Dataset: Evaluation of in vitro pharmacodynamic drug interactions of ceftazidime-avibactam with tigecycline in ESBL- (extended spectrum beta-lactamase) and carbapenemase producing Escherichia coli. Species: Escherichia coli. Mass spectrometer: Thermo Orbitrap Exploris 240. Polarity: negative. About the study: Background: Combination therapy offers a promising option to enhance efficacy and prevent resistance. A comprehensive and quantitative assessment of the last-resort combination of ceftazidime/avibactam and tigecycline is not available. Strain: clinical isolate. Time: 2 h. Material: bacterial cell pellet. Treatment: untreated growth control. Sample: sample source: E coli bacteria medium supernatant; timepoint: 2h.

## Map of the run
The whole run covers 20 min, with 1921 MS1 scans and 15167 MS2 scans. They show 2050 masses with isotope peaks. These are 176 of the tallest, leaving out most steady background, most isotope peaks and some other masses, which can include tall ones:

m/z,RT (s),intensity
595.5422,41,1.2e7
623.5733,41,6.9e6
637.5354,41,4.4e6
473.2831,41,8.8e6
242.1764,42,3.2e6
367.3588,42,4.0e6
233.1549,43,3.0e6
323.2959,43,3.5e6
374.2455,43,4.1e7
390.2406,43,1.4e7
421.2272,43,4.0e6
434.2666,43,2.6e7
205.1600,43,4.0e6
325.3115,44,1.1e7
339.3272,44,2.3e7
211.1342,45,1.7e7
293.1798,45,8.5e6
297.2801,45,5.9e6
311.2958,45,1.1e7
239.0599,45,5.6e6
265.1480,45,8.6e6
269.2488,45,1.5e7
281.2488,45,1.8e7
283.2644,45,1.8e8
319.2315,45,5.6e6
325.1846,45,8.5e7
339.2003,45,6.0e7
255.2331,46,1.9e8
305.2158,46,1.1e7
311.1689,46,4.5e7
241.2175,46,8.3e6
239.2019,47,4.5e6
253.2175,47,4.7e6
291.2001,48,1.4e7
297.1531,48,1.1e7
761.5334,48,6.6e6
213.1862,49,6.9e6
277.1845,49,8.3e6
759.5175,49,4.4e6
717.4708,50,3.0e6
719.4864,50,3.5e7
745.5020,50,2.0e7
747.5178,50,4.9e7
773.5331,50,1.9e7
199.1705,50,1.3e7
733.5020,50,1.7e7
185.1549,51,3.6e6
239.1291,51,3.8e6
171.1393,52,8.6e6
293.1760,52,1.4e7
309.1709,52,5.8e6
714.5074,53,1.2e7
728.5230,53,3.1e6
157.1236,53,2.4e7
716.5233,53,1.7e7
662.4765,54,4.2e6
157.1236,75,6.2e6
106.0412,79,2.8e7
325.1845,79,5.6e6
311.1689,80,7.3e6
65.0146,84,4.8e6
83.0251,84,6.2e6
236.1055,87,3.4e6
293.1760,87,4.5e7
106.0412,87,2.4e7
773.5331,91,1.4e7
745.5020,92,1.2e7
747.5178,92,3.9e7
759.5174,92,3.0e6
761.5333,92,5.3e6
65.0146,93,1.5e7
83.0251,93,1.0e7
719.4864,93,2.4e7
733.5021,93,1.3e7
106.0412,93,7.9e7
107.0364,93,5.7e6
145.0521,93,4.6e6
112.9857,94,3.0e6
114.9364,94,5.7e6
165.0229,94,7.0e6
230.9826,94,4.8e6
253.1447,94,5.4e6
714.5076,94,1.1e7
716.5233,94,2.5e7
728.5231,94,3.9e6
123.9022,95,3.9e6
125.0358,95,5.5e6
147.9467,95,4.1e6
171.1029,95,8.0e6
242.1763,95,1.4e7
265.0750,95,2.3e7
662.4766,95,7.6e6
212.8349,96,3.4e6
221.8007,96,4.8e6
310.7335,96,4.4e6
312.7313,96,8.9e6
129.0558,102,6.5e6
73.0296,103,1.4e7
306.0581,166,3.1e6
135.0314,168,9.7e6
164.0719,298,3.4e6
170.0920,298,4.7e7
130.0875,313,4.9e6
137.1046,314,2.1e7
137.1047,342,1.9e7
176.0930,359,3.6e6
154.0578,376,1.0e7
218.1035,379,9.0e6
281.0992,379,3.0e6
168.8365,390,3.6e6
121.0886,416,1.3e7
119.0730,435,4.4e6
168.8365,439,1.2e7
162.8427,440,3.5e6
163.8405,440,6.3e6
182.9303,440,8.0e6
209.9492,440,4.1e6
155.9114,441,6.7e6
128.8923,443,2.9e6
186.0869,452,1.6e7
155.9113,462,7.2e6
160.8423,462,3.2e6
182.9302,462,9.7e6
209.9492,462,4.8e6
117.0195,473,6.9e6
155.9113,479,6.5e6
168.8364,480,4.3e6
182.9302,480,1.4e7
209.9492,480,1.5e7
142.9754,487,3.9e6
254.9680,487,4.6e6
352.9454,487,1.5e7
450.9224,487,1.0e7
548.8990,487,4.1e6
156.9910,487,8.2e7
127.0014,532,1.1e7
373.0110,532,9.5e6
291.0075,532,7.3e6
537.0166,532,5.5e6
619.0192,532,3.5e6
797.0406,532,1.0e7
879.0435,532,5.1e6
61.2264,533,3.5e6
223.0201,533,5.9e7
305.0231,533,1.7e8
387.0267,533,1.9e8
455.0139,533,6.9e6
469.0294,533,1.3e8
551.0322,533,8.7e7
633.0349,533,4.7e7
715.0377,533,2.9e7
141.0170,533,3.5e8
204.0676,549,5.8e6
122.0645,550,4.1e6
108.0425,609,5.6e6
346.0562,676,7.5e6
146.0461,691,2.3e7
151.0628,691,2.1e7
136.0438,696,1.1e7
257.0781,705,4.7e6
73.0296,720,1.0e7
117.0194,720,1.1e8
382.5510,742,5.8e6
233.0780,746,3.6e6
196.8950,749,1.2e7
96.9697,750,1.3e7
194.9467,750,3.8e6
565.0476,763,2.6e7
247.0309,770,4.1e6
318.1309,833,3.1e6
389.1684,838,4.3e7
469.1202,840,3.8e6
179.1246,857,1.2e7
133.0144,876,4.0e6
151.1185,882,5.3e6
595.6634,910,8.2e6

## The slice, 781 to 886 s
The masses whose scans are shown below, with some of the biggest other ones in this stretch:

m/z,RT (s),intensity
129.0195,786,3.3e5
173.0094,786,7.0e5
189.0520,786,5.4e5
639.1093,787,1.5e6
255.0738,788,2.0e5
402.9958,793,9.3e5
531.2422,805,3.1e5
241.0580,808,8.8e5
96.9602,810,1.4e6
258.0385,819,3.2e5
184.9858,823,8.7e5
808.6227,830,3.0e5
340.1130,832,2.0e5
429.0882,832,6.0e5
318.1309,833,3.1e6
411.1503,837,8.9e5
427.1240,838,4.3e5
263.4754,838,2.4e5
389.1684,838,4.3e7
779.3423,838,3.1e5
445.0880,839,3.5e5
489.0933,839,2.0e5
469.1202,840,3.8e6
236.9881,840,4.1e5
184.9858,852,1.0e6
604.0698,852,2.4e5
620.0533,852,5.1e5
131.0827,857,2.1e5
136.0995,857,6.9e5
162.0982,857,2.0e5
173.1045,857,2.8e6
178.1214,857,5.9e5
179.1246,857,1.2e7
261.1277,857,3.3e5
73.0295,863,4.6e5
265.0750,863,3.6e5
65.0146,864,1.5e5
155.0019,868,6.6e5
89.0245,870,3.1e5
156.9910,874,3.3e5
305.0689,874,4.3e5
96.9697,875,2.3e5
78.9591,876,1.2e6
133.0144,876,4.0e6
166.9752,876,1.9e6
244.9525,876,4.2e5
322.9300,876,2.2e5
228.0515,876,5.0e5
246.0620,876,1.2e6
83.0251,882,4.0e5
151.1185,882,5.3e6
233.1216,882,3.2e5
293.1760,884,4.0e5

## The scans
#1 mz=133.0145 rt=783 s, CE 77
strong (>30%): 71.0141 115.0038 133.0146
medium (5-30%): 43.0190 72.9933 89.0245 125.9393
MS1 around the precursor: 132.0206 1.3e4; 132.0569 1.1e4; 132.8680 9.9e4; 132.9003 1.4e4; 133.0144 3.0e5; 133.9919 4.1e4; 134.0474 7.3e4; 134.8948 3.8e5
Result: [M-H]-, C4H6O5, O=C(O)CC(O)C(=O)O, Malic acid [level 2]. Belongs to Hydroxy acids and derivatives.
Peaks: 43.0190 = C2H3O- loss of C2H2O4 | 71.0141 = C3H3O2- loss of CH2O3 | 72.9933 = C2HO3- loss of C2H4O2 | 89.0245 = C3H5O3- loss of CO2 | 115.0038 = C4H3O4- loss of H2O | 133.0146 = C4H5O5- precursor

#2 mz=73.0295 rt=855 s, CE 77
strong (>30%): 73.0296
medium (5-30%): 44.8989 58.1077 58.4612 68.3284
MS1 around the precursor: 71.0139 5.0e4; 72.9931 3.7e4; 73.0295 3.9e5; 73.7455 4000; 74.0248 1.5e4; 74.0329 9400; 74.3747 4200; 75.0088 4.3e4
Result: Best ion formula, uncertain: C3H5O2-. This scan alone may not settle the call.

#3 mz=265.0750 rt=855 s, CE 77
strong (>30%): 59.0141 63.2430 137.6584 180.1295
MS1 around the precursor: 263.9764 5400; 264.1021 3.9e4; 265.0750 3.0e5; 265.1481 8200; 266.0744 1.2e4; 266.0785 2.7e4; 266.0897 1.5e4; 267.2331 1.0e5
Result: Ion formula C10H17O6S-; adduct and structure open. This scan alone may not settle the call. Much of the strong signal is not assigned to this ion.

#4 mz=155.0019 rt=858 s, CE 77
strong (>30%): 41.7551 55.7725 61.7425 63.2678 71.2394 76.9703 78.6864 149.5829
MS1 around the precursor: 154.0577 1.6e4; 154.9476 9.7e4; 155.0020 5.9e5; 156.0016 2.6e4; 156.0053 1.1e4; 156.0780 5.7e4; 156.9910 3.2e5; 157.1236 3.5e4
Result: Ion formula C3H7O5S-; adduct and structure open. This scan alone may not settle the call.

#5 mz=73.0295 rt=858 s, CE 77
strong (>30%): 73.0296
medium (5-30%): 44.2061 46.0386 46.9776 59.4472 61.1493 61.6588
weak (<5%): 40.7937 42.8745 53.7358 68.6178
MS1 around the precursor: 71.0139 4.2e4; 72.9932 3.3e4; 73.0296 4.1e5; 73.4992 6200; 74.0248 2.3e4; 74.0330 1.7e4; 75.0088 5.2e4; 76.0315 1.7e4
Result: Ion formula C3H5O2-; adduct and structure open. May be an in-source fragment.

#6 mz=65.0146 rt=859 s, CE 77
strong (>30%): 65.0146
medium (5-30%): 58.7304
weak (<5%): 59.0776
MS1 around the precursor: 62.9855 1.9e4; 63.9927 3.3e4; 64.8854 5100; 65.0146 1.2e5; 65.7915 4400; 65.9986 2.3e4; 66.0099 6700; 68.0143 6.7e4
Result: Ion formula C3HN2-; adduct and structure open. This scan alone may not settle the call.

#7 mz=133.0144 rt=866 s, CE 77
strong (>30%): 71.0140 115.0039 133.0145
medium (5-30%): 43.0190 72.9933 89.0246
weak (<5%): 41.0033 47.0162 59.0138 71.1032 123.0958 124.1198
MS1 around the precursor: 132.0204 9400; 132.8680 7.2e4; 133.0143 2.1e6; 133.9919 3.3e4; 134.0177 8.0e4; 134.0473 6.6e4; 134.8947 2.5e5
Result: Neutral formula C4H6O5 ([M-H]-); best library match Malic acid, SMILES C(C(=O)O)C(O)C(=O)O. (Organic acids and derivatives > Hydroxy acids and derivatives).
Peaks: 41.0033 = C2HO- loss of C2H4O4 | 43.0190 = C2H3O- loss of C2H2O4 | 59.0138 = C2H3O2- acetate or sugar cross-ring ion | 71.0140 = C3H3O2- loss of CH2O3 | 72.9933 = C2HO3- loss of C2H4O2 | 89.0246 = C3H5O3- loss of CO2 | 115.0039 = C4H3O4- loss of H2O | 133.0145 = C4H5O5- precursor

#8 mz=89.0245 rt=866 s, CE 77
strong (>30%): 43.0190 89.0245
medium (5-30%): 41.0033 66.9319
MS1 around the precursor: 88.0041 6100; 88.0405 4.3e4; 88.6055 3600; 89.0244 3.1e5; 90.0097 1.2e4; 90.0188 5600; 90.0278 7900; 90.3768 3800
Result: Ion formula C3H5O3-; adduct and structure open. (p = 1.00).
Peaks: 41.0033 = C2HO- loss of CH4O2 | 43.0190 = C2H3O- loss of CH2O2 | 89.0245 = C3H5O3- precursor

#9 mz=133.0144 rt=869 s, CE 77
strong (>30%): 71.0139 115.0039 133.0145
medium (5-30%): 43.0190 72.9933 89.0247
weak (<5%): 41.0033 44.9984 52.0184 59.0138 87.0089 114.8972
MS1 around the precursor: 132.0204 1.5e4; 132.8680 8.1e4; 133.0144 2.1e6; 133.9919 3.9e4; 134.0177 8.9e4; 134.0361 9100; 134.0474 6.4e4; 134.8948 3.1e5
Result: [M-H]-, C4H6O5, O=C(O)CC(O)C(=O)O, Malic acid [level 2].
Peaks: 41.0033 = C2HO- loss of C2H4O4 | 43.0190 = C2H3O- loss of C2H2O4 | 44.9984 = CHO2- loss of C3H4O3 | 59.0138 = C2H3O2- acetate or sugar cross-ring ion | 71.0139 = C3H3O2- loss of CH2O3 | 72.9933 = C2HO3- loss of C2H4O2 | 87.0089 = C3H3O3- loss of CH2O2 | 89.0247 = C3H5O3- loss of CO2 | 115.0039 = C4H3O4- loss of H2O | 133.0145 = C4H5O5- precursor

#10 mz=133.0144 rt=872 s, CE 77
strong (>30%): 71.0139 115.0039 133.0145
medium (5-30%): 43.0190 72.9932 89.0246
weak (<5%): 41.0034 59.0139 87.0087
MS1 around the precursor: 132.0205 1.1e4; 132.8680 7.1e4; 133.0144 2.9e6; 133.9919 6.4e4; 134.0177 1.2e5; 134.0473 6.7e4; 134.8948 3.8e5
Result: Malic acid, C4H6O5, [M-H]-, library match (level 2). SMILES O=C(O)CC(O)C(=O)O.
Peaks: 41.0034 = C2HO- loss of C2H4O4 | 43.0190 = C2H3O- loss of C2H2O4 | 59.0139 = C2H3O2- acetate or sugar cross-ring ion | 71.0139 = C3H3O2- loss of CH2O3 | 72.9932 = C2HO3- loss of C2H4O2 | 87.0087 = C3H3O3- loss of CH2O2 | 89.0246 = C3H5O3- loss of CO2 | 115.0039 = C4H3O4- loss of H2O | 133.0145 = C4H5O5- precursor

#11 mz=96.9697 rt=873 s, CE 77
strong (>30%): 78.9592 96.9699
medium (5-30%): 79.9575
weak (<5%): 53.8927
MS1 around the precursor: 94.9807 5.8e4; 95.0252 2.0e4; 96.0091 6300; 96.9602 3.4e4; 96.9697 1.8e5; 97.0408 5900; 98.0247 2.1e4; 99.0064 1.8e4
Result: Ion formula H2O4P-; adduct and structure open. May be an in-source fragment. (p = 0.98).
Peaks: 78.9592 = O3P- loss of H2O | 96.9699 = H2O4P- precursor

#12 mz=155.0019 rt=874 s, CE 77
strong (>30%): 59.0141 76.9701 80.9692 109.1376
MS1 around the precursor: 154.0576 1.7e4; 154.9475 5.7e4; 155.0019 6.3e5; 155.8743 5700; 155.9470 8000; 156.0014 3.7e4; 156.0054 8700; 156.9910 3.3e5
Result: Ion formula C3H7O5S-; adduct and structure open. (p = 0.91).
Peaks: 59.0141 = C2H3O2- loss of CH4O3S | 76.9701 = CHO2S- loss of C2H6O3
Structure candidates for C3H8O5S [M-H]-, most likely first: 2,3-dihydroxypropyl hydrogen sulfite, O=S(O)OCC(O)CO (0.06) | 1,3-dihydroxypropan-2-yl hydrogen sulfite, O=S(O)OC(CO)CO (0.03) | LLQ, O=S(=O)(O)CC(O)CO (0.03) | not listed (0.88)

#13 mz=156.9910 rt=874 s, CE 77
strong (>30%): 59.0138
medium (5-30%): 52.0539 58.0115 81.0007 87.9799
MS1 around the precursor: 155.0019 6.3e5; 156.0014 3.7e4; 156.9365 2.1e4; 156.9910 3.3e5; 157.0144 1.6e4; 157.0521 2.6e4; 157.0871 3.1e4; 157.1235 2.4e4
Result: Mass differences fit H3PO4 to 59.0138. No formula scored well. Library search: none.

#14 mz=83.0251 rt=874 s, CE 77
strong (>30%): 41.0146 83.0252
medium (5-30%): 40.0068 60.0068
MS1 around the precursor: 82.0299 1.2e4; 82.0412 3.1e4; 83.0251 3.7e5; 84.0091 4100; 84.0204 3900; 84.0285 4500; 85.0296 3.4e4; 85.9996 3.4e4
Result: Likely formula C3H4N2O ([M-H]-, ion C3H3N2O-). (p = 0.97).
Structure candidates for C3H4N2O [M-H]-, most likely first: N-cyanoacetamide, CC(=O)NC#N (0.43) | not listed (0.57)

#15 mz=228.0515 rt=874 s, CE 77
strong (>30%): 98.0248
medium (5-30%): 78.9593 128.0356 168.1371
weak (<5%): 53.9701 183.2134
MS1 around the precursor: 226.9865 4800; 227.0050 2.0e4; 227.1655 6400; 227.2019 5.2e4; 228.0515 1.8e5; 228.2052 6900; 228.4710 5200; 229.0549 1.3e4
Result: Likely formula C9H11NO6 ([M-H]-, ion C9H10NO6-). (p = 0.72).
Peaks: 98.0248 = C4H4NO2- | 128.0356 = C5H6NO3-

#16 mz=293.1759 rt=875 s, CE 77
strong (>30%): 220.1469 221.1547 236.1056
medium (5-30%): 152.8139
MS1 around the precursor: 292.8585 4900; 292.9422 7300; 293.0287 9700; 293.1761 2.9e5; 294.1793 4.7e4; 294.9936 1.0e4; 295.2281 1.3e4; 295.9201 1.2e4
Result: Likely formula C17H26O4 ([M-H]-, ion C17H25O4-). (p = 0.97).
Peaks: 220.1469 = C14H20O2-• | 221.1547 = C14H21O2- loss of C3H4O2 | 236.1056 = C13H16O4-•
Structure candidates for C17H26O4 [M-H]-, most likely first: CC(C)(C)C1=CC(O)(CCC(=O)O)C=C(C(C)(C)C)C1=O (0.36) | CCOC(=O)C1=CC(O)(C(C)(C)C)C(=O)C(C(C)(C)C)=C1 (0.04) | (3,5-ditert-butyl-4-hydroxyphenyl) 3-hydroxypropanoate, CC(C)(C)c1cc(OC(=O)CCO)cc(C(C)(C)C)c1O (0.04) | not listed (0.56)

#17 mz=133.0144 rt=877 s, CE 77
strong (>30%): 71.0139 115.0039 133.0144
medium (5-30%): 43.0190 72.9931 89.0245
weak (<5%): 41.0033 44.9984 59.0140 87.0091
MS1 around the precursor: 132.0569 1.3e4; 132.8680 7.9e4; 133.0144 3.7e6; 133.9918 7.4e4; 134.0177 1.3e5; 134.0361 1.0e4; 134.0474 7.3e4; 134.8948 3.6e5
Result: Neutral formula C4H6O5 ([M-H]-); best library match Malic acid, SMILES O=C(O)CC(O)C(=O)O.
Peaks: 41.0033 = C2HO- loss of C2H4O4 | 43.0190 = C2H3O- loss of C2H2O4 | 44.9984 = CHO2- loss of C3H4O3 | 59.0140 = C2H3O2- acetate or sugar cross-ring ion | 71.0139 = C3H3O2- loss of CH2O3 | 72.9931 = C2HO3- loss of C2H4O2 | 87.0091 = C3H3O3- loss of CH2O2 | 89.0245 = C3H5O3- loss of CO2 | 115.0039 = C4H3O4- loss of H2O | 133.0144 = C4H5O5- precursor

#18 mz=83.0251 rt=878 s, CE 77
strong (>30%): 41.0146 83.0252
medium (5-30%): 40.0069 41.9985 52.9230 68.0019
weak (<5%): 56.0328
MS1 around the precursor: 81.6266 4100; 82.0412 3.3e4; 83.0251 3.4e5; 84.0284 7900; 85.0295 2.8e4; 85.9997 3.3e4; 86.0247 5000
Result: Likely formula C3H4N2O ([M-H]-, ion C3H3N2O-). (p = 0.95).
Peaks: 41.9985 = CNO- loss of C2H3N | 68.0019 = C2N2O-• | 83.0252 = C3H3N2O- precursor
Structure candidates for C3H4N2O [M-H]-, most likely first: N-cyanoacetamide, CC(=O)NC#N (0.31) | not listed (0.69)

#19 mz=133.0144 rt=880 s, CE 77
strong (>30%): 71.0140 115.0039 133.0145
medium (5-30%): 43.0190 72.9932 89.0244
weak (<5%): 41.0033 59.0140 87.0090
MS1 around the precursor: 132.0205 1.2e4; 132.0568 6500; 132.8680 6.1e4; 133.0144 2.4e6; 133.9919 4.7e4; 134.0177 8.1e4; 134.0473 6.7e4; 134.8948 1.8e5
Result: Putatively Malic acid (C4H6O5, [M-H]-): O=C(O)CC(O)C(=O)O.
Peaks: 41.0033 = C2HO- loss of C2H4O4 | 43.0190 = C2H3O- loss of C2H2O4 | 59.0140 = C2H3O2- acetate or sugar cross-ring ion | 71.0140 = C3H3O2- loss of CH2O3 | 72.9932 = C2HO3- loss of C2H4O2 | 87.0090 = C3H3O3- loss of CH2O2 | 89.0244 = C3H5O3- loss of CO2 | 115.0039 = C4H3O4- loss of H2O | 133.0145 = C4H5O5- precursor

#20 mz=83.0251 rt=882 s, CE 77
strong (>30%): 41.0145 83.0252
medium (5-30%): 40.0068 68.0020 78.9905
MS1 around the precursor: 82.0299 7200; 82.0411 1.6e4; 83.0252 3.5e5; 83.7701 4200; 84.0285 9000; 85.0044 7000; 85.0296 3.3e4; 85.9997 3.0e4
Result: Likely formula C3H4N2O ([M-H]-, ion C3H3N2O-). (p = 0.99).
Peaks: 68.0020 = C2N2O-• | 83.0252 = C3H3N2O- precursor
Structure candidates for C3H4N2O [M-H]-, most likely first: N-cyanoacetamide, CC(=O)NC#N (0.43) | not listed (0.57)

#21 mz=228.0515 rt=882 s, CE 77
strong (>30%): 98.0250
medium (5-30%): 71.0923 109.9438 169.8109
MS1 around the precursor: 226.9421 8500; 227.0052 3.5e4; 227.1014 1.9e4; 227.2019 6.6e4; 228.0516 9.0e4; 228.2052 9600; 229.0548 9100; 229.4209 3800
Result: Ion formula C9H10NO6-; adduct and structure open. (p = 0.95).
Peaks: 98.0250 = C4H4NO2-

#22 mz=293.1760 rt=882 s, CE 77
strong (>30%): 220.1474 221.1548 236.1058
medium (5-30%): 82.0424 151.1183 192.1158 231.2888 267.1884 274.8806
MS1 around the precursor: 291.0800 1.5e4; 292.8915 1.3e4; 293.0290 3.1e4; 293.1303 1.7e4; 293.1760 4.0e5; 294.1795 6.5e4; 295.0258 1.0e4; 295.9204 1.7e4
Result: The ion is best explained as C17H25O4-.
Peaks: 220.1474 = C14H20O2-• | 221.1548 = C14H21O2- loss of C3H4O2 | 236.1058 = C13H16O4-•

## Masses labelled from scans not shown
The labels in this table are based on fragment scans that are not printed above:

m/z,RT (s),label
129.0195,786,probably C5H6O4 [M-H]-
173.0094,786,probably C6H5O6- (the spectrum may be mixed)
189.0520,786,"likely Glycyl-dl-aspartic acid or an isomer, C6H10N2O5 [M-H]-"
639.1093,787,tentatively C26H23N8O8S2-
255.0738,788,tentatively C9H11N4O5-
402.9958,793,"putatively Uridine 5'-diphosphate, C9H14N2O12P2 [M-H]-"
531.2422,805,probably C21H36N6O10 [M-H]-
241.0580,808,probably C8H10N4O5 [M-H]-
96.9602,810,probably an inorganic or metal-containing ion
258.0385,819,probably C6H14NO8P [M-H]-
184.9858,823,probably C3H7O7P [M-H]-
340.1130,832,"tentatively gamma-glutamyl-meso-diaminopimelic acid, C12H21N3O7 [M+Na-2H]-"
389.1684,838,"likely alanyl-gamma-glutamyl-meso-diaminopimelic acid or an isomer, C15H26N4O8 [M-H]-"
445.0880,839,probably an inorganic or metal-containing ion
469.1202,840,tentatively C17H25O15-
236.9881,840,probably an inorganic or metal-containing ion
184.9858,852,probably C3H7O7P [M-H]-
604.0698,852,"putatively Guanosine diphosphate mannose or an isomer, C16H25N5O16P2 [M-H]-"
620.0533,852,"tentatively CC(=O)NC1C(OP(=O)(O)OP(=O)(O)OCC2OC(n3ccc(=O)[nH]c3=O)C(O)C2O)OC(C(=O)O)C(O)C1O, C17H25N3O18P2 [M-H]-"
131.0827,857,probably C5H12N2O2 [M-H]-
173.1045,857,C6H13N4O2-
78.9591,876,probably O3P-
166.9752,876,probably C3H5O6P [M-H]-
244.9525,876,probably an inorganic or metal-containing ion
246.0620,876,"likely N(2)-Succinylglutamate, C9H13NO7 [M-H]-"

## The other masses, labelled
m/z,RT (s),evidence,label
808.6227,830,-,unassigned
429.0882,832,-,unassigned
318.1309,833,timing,probably [M-H]- of the molecule that gives 340.1130 (tentatively gamma-glutamyl-meso-diaminopimelic acid)
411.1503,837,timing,probably [M+Na-2H]- of the molecule that gives 389.1684 (C15H26N4O8)
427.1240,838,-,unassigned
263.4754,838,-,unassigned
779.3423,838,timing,probably [2M-H]- of the molecule that gives 389.1684 (C15H26N4O8)
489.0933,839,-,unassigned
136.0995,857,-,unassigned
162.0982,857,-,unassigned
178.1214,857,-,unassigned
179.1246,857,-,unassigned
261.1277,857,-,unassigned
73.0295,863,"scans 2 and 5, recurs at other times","tentatively C3H5O2- (perhaps background, or a peak's tail)"
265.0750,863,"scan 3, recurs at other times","probably C10H17O6S- (the spectrum may be mixed) (perhaps background, or a peak's tail)"
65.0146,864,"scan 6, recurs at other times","probably C3HN2- (perhaps background, or a peak's tail)"
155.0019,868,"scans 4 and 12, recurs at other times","probably C3H7O5S- (perhaps background, or a peak's tail)"
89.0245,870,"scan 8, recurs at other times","C3H5O3- (perhaps background, or a peak's tail)"
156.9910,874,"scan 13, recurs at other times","unassigned (perhaps background, or a peak's tail)"
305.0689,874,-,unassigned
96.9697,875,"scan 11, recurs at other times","probably H2O4P- (perhaps background, or a peak's tail)"
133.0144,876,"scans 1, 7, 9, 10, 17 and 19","putatively Malic acid, C4H6O5 [M-H]-"
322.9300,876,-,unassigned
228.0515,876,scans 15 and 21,probably C9H11NO6 [M-H]-
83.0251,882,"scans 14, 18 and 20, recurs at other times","probably C3H4N2O [M-H]- (perhaps background, or a peak's tail)"
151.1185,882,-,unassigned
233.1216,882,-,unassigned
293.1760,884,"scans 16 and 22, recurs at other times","probably C17H26O4 [M-H]- (perhaps background, or a peak's tail)"

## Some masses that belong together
- At 832 s, 2 masses probably come from one molecule, tentatively gamma-glutamyl-meso-diaminopimelic acid (C12H21N3O7): 340.1130 [M+Na-2H]- and 318.1309 [M-H]-.
- At 838 s, 3 masses probably come from one molecule, likely alanyl-gamma-glutamyl-meso-diaminopimelic acid or an isomer (C15H26N4O8): 389.1684 [M-H]-, 411.1503 [M+Na-2H]- and 779.3423 [2M-H]-.